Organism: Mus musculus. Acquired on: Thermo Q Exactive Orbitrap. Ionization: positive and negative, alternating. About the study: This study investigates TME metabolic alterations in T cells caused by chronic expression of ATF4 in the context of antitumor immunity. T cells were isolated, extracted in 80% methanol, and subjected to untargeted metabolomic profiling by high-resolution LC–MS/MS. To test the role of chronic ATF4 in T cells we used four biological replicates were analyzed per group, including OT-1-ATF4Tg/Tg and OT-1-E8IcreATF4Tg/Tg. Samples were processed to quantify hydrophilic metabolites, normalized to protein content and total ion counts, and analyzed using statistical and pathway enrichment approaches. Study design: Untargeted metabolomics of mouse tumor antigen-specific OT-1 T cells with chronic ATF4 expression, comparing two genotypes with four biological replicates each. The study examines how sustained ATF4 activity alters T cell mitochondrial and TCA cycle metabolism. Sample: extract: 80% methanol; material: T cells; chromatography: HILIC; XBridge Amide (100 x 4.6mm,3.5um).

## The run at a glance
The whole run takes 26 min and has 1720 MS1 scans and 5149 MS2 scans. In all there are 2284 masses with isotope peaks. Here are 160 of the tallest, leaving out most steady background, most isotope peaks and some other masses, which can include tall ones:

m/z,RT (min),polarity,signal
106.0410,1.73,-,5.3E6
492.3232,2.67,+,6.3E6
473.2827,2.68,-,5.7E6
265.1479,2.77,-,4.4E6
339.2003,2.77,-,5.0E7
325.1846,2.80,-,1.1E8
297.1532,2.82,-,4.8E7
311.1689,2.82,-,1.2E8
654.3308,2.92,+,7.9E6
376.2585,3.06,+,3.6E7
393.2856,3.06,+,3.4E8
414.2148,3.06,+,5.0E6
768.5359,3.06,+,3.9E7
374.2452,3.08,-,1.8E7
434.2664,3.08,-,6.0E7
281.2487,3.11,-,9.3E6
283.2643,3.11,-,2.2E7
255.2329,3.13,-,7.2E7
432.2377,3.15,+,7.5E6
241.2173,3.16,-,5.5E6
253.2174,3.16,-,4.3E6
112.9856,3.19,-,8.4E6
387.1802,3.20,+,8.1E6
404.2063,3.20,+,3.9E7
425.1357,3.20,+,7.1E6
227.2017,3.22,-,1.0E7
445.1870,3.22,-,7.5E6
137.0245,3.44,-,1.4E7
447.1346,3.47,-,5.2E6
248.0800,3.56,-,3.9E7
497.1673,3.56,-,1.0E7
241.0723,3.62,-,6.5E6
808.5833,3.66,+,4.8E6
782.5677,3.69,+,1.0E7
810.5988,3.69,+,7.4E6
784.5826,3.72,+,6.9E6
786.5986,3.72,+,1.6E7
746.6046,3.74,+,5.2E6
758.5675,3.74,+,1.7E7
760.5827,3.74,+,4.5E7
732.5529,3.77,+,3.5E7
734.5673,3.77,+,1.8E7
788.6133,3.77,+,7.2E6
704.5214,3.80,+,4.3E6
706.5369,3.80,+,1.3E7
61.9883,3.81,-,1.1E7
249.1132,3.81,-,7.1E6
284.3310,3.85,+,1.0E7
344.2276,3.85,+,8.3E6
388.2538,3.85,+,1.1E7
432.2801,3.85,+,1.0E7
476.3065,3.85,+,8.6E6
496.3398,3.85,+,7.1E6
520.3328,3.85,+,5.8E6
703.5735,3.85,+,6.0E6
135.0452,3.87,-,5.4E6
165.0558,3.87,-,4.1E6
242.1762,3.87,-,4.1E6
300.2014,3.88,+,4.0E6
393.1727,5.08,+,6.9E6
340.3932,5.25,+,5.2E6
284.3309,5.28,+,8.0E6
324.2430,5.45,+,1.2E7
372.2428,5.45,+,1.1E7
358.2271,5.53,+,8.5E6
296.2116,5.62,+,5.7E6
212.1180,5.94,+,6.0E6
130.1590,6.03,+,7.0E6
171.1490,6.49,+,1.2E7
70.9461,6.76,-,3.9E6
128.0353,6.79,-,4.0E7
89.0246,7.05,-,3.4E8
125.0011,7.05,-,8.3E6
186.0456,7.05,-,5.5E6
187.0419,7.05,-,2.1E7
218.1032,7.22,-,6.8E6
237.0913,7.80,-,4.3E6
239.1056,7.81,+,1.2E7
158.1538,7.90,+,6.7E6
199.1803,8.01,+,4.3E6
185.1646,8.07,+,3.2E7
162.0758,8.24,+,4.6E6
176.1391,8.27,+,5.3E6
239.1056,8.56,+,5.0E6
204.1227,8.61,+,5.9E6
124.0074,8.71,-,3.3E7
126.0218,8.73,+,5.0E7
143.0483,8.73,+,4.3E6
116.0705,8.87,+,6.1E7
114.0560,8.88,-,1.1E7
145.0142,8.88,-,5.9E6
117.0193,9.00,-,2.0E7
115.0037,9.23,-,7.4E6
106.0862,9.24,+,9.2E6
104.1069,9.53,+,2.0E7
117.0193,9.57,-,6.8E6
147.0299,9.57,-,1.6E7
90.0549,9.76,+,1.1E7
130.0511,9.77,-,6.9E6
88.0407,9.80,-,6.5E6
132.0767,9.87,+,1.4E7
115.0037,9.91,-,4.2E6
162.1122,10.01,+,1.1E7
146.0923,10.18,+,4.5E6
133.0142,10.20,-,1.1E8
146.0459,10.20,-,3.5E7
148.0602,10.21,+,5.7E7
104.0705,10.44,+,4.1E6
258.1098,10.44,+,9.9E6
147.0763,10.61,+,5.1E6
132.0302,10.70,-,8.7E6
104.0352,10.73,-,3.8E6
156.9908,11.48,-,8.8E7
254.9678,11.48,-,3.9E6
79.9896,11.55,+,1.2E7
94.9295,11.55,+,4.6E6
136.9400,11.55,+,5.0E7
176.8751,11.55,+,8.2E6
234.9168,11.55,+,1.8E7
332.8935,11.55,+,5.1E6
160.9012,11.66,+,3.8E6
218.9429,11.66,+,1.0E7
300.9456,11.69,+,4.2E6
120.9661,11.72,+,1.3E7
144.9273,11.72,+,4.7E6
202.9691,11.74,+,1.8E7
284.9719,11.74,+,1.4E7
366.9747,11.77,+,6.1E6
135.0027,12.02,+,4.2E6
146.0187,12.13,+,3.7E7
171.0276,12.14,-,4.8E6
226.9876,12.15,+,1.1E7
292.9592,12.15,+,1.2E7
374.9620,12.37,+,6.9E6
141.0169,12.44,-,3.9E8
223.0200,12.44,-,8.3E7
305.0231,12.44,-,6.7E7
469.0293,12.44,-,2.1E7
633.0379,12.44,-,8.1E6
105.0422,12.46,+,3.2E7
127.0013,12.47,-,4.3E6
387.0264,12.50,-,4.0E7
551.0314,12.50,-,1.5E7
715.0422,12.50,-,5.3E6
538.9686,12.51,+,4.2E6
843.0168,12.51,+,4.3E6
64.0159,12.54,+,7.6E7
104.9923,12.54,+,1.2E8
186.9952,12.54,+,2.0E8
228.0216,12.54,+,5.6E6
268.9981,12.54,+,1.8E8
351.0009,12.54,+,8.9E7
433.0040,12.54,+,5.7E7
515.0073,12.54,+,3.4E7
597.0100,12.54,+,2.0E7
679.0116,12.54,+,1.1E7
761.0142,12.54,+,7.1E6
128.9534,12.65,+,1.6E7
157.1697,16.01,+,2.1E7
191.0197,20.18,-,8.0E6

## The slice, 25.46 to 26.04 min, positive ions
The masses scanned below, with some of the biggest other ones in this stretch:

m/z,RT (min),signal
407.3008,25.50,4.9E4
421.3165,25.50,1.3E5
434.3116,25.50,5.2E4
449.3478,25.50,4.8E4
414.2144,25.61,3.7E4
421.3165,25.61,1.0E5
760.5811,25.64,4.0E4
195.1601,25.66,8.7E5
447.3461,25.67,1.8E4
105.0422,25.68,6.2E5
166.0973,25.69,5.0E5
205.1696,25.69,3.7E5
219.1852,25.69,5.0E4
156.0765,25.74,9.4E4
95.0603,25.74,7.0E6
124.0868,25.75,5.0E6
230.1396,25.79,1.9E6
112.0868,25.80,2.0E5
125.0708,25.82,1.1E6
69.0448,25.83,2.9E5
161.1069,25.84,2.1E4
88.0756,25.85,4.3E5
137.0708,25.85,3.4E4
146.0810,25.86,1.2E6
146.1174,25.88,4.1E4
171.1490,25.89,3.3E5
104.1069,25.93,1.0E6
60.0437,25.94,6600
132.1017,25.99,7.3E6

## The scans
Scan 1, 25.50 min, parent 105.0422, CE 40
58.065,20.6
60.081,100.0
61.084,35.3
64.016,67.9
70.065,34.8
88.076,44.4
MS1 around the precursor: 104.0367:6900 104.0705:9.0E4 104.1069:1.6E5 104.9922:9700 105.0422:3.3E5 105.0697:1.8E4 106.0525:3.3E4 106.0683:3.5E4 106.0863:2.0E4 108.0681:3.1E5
The ion is C4H6N2Na+. Another ion of the same compound would help confirm this.

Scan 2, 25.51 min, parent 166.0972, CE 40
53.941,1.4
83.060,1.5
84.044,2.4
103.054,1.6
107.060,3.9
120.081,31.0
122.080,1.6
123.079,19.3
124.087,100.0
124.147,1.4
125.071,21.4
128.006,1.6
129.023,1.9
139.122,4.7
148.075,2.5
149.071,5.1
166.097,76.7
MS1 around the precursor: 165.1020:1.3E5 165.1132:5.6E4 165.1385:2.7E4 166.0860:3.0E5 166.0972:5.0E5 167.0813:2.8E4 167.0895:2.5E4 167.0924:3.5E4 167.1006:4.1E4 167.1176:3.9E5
Ion C8H12N3O+, likely [M+H]+ of C8H11N3O; structure open.
Peak formulas, by exact mass:
m/z 123.079 C6H9N3+•
m/z 124.087 C6H10N3+ loss of C2H2O
m/z 125.071 C6H9N2O+ loss of C2H3N
m/z 149.071 C8H9N2O+ loss of NH3
m/z 166.097 C8H12N3O+ precursor

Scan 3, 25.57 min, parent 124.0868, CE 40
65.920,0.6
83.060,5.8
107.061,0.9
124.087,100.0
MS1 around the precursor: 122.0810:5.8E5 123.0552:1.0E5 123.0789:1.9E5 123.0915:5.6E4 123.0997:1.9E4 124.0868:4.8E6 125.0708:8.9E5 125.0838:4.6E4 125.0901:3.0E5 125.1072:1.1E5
The ion is C6H10N3+.
Peak formulas, by exact mass:
m/z 83.060 C4H7N2+ loss of C2H3N
m/z 107.061 C6H7N2+ loss of NH3
m/z 124.087 C6H10N3+ precursor

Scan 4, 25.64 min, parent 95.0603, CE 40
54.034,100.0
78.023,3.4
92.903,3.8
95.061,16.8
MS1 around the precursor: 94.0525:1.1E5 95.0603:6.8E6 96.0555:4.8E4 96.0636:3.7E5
The ion is C5H7N2+.
Peak formulas, by exact mass:
m/z 54.034 C3H4N+ loss of C2H3N
m/z 95.061 C5H7N2+ precursor

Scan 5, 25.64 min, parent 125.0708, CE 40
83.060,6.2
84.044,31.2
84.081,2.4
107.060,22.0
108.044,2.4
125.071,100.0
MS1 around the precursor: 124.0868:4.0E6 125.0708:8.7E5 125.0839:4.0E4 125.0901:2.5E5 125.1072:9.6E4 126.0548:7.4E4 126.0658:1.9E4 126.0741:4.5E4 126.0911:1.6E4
The ion is C6H9N2O+.
Peak formulas, by exact mass:
m/z 83.060 C4H7N2+ loss of C2H2O
m/z 84.044 C4H6NO+ loss of C2H3N
m/z 107.060 C6H7N2+ loss of H2O
m/z 108.044 C6H6NO+ loss of NH3
m/z 125.071 C6H9N2O+ precursor

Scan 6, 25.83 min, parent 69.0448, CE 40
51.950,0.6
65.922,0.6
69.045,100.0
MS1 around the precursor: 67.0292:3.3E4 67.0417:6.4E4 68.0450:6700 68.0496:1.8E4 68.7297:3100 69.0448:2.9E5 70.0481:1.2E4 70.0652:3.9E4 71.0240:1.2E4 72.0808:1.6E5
Best ion formula, uncertain: C3H5N2+. May be an in-source fragment.

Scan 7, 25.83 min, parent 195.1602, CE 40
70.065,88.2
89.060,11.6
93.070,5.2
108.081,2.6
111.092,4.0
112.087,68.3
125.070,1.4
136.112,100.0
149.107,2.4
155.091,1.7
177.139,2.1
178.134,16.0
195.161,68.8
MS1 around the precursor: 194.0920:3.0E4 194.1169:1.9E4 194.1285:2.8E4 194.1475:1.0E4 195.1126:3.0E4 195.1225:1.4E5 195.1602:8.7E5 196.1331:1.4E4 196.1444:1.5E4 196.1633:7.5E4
Ion C10H19N4+, likely [M+H]+ of C10H18N4; structure open.
Peak formulas, by exact mass:
m/z 70.065 C4H8N+ loss of C6H11N3
m/z 93.070 C7H9+ loss of C3H10N4
m/z 111.092 C6H11N2+ loss of C4H8N2
m/z 112.087 C5H10N3+ loss of C5H9N
m/z 136.112 C9H14N+ loss of CH5N3
m/z 178.134 C10H16N3+ loss of NH3
m/z 195.161 C10H19N4+ precursor

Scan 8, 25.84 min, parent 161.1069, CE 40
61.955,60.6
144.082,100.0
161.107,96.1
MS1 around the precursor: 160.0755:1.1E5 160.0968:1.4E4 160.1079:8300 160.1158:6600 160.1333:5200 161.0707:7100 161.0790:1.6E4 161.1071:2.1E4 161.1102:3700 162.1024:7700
Ion C10H13N2+, likely [M+H]+ of C10H12N2; structure open. This scan alone may not settle the call. The spectrum may be mixed.
Peak formulas, by exact mass:
m/z 144.082 C10H10N+ loss of NH3
m/z 161.107 C10H13N2+ precursor
Candidates for C10H12N2 [M+H]+, with the chance of each:
0.27 Tryptamine, NCCc1c[nH]c2ccccc12
0.04 Anatabine, C1=CCC(c2cccnc2)NC1
0.03 (2-methyl-3H-indol-5-yl)methanamine, CC1=Nc2ccc(CN)cc2C1
0.66 not listed

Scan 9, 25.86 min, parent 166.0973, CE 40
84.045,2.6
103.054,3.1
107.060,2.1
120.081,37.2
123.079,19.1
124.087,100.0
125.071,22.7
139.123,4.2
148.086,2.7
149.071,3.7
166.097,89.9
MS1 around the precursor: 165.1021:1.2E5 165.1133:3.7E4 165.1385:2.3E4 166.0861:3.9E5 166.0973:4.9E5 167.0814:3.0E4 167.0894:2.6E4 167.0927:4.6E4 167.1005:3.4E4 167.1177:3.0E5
Ion C8H12N3O+, likely [M+H]+ of C8H11N3O; structure open.
Peak formulas, by exact mass:
m/z 123.079 C6H9N3+•
m/z 124.087 C6H10N3+ loss of C2H2O
m/z 125.071 C6H9N2O+ loss of C2H3N
m/z 166.097 C8H12N3O+ precursor

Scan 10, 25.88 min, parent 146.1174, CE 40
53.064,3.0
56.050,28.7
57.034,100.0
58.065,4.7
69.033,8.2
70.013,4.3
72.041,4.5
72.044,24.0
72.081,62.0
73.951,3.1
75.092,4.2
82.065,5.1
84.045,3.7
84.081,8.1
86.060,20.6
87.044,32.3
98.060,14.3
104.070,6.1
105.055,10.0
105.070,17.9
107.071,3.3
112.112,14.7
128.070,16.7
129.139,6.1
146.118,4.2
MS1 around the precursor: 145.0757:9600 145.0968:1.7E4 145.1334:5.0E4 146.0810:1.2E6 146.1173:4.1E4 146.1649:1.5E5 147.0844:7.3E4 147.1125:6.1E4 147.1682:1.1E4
The ion is C7H16NO2+.
Peak formulas, by exact mass:
m/z 56.050 C3H6N+ loss of C4H10O2
m/z 57.034 C3H5O+ loss of C4H11NO
m/z 58.065 C3H8N+ loss of C4H8O2
m/z 69.033 C4H5O+
m/z 72.044 C3H6NO+ loss of C4H10O
m/z 72.081 C4H10N+ loss of C3H6O2
m/z 82.065 C5H8N+
m/z 84.081 C5H10N+ loss of C2H6O2
m/z 86.060 C4H8NO+ loss of C3H8O
m/z 87.044 C4H7O2+ loss of C3H9N
m/z 98.060 C5H8NO+
m/z 104.070 C4H10NO2+ loss of C3H6
m/z 146.118 C7H16NO2+ precursor

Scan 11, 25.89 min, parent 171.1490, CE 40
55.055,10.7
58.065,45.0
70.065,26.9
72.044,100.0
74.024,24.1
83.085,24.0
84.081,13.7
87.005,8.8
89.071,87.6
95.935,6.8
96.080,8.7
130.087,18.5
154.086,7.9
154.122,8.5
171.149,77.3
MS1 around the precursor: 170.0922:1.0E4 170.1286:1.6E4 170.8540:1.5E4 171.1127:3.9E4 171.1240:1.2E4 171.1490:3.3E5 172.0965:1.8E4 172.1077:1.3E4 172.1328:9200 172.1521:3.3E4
Ion C9H19N2O+, likely [M+H]+ of C9H18N2O; structure open.
Peak formulas, by exact mass:
m/z 55.055 C4H7+ loss of C5H12N2O
m/z 58.065 C3H8N+ loss of C6H11NO
m/z 70.065 C4H8N+ loss of C5H11NO
m/z 72.044 C3H6NO+ loss of C6H13N
m/z 83.085 C6H11+ loss of C3H8N2O
m/z 84.081 C5H10N+ loss of C4H9NO
m/z 89.071 C3H9N2O+ loss of C6H10
m/z 96.080 C6H10N+ loss of C3H9NO
m/z 154.122 C9H16NO+ loss of NH3
m/z 171.149 C9H19N2O+ precursor
Candidates for C9H18N2O [M+H]+, with the chance of each:
0.27 3-Cyclohexyl-1,1-dimethylurea, CN(C)C(=O)NC1CCCCC1
0.73 not listed

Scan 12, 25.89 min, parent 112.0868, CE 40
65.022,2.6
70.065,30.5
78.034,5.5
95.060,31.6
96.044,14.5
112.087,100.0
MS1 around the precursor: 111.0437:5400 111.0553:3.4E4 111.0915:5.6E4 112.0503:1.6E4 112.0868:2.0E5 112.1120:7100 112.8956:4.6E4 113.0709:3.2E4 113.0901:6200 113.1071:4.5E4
The ion is C5H10N3+.
Peak formulas, by exact mass:
m/z 70.065 C4H8N+ loss of CH2N2
m/z 95.060 C5H7N2+ loss of NH3
m/z 112.087 C5H10N3+ precursor
Candidates for C5H9N3 [M+H]+, with the chance of each:
0.14 2,5-dihydropyrrole-1-carboximidamide, N=C(N)N1CC=CC1
0.12 6-methyl-4,5-dihydropyrimidin-2-amine, CC1=NC(N)=NCC1
0.09 Histamine, NCCc1c[nH]cn1
0.04 5-imino-3,4-dihydro-2H-pyridin-6-amine, N=C1CCCN=C1N
0.61 not listed

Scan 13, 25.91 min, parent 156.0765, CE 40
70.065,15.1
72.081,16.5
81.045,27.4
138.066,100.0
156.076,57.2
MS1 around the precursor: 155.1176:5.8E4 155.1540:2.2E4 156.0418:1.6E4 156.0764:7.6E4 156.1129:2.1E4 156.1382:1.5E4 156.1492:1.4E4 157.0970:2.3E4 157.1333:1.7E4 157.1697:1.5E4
Ion C6H10N3O2+, likely [M+H]+ of C6H9N3O2; structure open. Class: Diazines.
Peak formulas, by exact mass:
m/z 70.065 C4H8N+ loss of C2H2N2O2
m/z 72.081 C4H10N+ loss of C2N2O2
m/z 81.045 C4H5N2+ loss of C2H5NO2
m/z 138.066 C6H8N3O+ loss of H2O
m/z 156.076 C6H10N3O2+ precursor
Candidates for C6H9N3O2 [M+H]+, with the chance of each:
0.12 Bacimethrin, COc1ncc(CO)c(N)n1
0.05 5-(hydroxymethyl)-6-(methylamino)-1H-pyrimidin-2-one, CNc1[nH]c(=O)ncc1CO
0.83 not listed

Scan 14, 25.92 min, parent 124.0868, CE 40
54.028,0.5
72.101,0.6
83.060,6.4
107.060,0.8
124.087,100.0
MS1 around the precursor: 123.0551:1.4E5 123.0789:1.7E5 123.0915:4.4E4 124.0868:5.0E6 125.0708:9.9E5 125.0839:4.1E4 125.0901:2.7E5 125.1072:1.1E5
The ion is C6H10N3+.
Peak formulas, by exact mass:
m/z 83.060 C4H7N2+ loss of C2H3N
m/z 107.060 C6H7N2+ loss of NH3
m/z 124.087 C6H10N3+ precursor

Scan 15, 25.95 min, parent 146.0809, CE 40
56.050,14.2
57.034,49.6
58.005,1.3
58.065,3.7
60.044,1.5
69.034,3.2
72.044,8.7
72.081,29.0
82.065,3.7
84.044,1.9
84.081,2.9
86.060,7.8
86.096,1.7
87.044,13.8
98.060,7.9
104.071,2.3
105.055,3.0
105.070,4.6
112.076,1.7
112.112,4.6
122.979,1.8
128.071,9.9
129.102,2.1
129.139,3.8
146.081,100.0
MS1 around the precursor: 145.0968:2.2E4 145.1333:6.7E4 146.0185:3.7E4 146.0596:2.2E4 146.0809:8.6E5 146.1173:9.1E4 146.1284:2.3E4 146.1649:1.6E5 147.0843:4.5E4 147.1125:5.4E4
Ion C6H12NO3+, likely [M+H]+ of C6H11NO3; structure open.
Peak formulas, by exact mass:
m/z 56.050 C3H6N+ loss of C3H6O3
m/z 57.034 C3H5O+ loss of C3H7NO2
m/z 58.065 C3H8N+ loss of C3H4O3
m/z 69.034 C4H5O+ loss of C2H7NO2
m/z 72.044 C3H6NO+ loss of C3H6O2
m/z 72.081 C4H10N+ loss of C2H2O3
m/z 82.065 C5H8N+ loss of CH2O2 + H2O
m/z 84.081 C5H10N+ loss of CH2O3
m/z 86.060 C4H8NO+ loss of C2H4O2
m/z 87.044 C4H7O2+ loss of C2H5NO
m/z 98.060 C5H8NO+ loss of CH4O2
m/z 104.071 C4H10NO2+ loss of C2H2O
m/z 105.055 C4H9O3+ loss of C2H3N
m/z 128.071 C6H10NO2+ loss of H2O
m/z 146.081 C6H12NO3+ precursor

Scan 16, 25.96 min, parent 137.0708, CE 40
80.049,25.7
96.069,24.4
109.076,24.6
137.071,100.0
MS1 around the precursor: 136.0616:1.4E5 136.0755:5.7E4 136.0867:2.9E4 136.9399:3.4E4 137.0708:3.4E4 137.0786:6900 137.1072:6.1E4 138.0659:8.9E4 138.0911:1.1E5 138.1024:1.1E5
The ion is C7H9N2O+.
Peak formulas, by exact mass:
m/z 80.049 C5H6N+ loss of C2H3NO
m/z 109.076 C6H9N2+ loss of CO
m/z 137.071 C7H9N2O+ precursor

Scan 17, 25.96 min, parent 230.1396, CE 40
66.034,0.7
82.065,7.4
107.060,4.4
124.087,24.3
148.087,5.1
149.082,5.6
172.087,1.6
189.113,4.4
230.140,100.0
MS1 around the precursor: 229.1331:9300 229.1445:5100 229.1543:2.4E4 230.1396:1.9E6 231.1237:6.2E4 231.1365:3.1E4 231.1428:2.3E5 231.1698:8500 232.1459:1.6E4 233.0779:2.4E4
The ion is C12H16N5+. Class: Diazines.
Peak formulas, by exact mass:
m/z 82.065 C5H8N+ loss of C7H8N4
m/z 107.060 C6H7N2+ loss of C6H9N3
m/z 124.087 C6H10N3+ loss of C6H6N2
m/z 148.087 C8H10N3+ loss of C4H6N2
m/z 149.082 C7H9N4+ loss of C5H7N
m/z 172.087 C10H10N3+ loss of C2H6N2
m/z 189.113 C10H13N4+ loss of C2H3N
m/z 230.140 C12H16N5+ precursor

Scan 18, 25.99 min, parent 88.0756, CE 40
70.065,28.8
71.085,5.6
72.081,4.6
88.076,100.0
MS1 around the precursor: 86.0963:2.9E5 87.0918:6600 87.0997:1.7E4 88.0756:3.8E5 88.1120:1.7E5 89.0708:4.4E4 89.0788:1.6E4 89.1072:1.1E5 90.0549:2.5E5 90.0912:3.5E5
The ion is C4H10NO+. May be an in-source fragment.
Peak formulas, by exact mass:
m/z 70.065 C4H8N+ loss of H2O
m/z 88.076 C4H10NO+ precursor

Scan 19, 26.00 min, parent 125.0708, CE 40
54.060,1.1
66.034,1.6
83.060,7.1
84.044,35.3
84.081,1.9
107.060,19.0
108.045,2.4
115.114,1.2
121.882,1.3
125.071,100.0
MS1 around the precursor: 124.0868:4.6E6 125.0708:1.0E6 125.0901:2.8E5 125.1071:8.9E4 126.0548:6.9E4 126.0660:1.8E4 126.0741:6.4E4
The ion is C6H9N2O+.
Peak formulas, by exact mass:
m/z 66.034 C4H4N+ loss of C2H5NO
m/z 83.060 C4H7N2+ loss of C2H2O
m/z 84.044 C4H6NO+ loss of C2H3N
m/z 107.060 C6H7N2+ loss of H2O
m/z 108.045 C6H6NO+ loss of NH3
m/z 125.071 C6H9N2O+ precursor

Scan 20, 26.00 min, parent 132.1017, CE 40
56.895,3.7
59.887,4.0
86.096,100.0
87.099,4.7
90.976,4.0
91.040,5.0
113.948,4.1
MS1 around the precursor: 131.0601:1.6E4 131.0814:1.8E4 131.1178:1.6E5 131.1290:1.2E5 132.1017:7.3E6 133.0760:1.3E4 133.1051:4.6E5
Ion C6H14NO2+, likely [M+H]+ of C6H13NO2; structure open. Class: Carboxylic acids and derivatives.
Peak formulas, by exact mass:
m/z 86.096 C5H12N+ loss of CH2O2
Candidates for C6H13NO2 [M+H]+, with the chance of each:
0.35 Leucine, CC(C)CC(N)C(=O)O
0.65 not listed

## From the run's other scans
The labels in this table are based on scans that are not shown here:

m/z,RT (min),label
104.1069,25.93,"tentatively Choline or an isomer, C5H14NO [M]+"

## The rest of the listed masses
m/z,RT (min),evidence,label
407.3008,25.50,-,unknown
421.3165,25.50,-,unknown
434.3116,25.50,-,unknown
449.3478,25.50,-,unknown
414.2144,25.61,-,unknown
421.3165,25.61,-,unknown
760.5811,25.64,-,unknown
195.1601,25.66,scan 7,probably C10H18N4 [M+H]+
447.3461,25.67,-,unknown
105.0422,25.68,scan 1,probably C4H6N2Na+
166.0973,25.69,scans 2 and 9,probably C8H11N3O [M+H]+
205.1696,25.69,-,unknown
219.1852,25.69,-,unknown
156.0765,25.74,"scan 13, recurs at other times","probably C6H9N3O2 [M+H]+ (perhaps background, or a peak's tail)"
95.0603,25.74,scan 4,C5H7N2+
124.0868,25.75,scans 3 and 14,C6H10N3+
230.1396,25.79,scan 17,C12H16N5+
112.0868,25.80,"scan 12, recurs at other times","C5H10N3+ (perhaps background, or a peak's tail)"
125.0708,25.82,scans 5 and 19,C6H9N2O+
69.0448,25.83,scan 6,tentatively C3H5N2+
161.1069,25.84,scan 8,probably C10H12N2 [M+H]+ (the spectrum may be mixed)
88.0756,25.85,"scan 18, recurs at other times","C4H10NO+ (perhaps background, or a peak's tail)"
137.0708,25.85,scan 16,C7H9N2O+
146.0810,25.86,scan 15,probably C6H11NO3 [M+H]+
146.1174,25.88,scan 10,C7H16NO2+
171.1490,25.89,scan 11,probably C9H18N2O [M+H]+
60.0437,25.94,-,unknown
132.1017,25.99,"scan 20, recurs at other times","probably C6H13NO2 [M+H]+ (perhaps background, or a peak's tail)"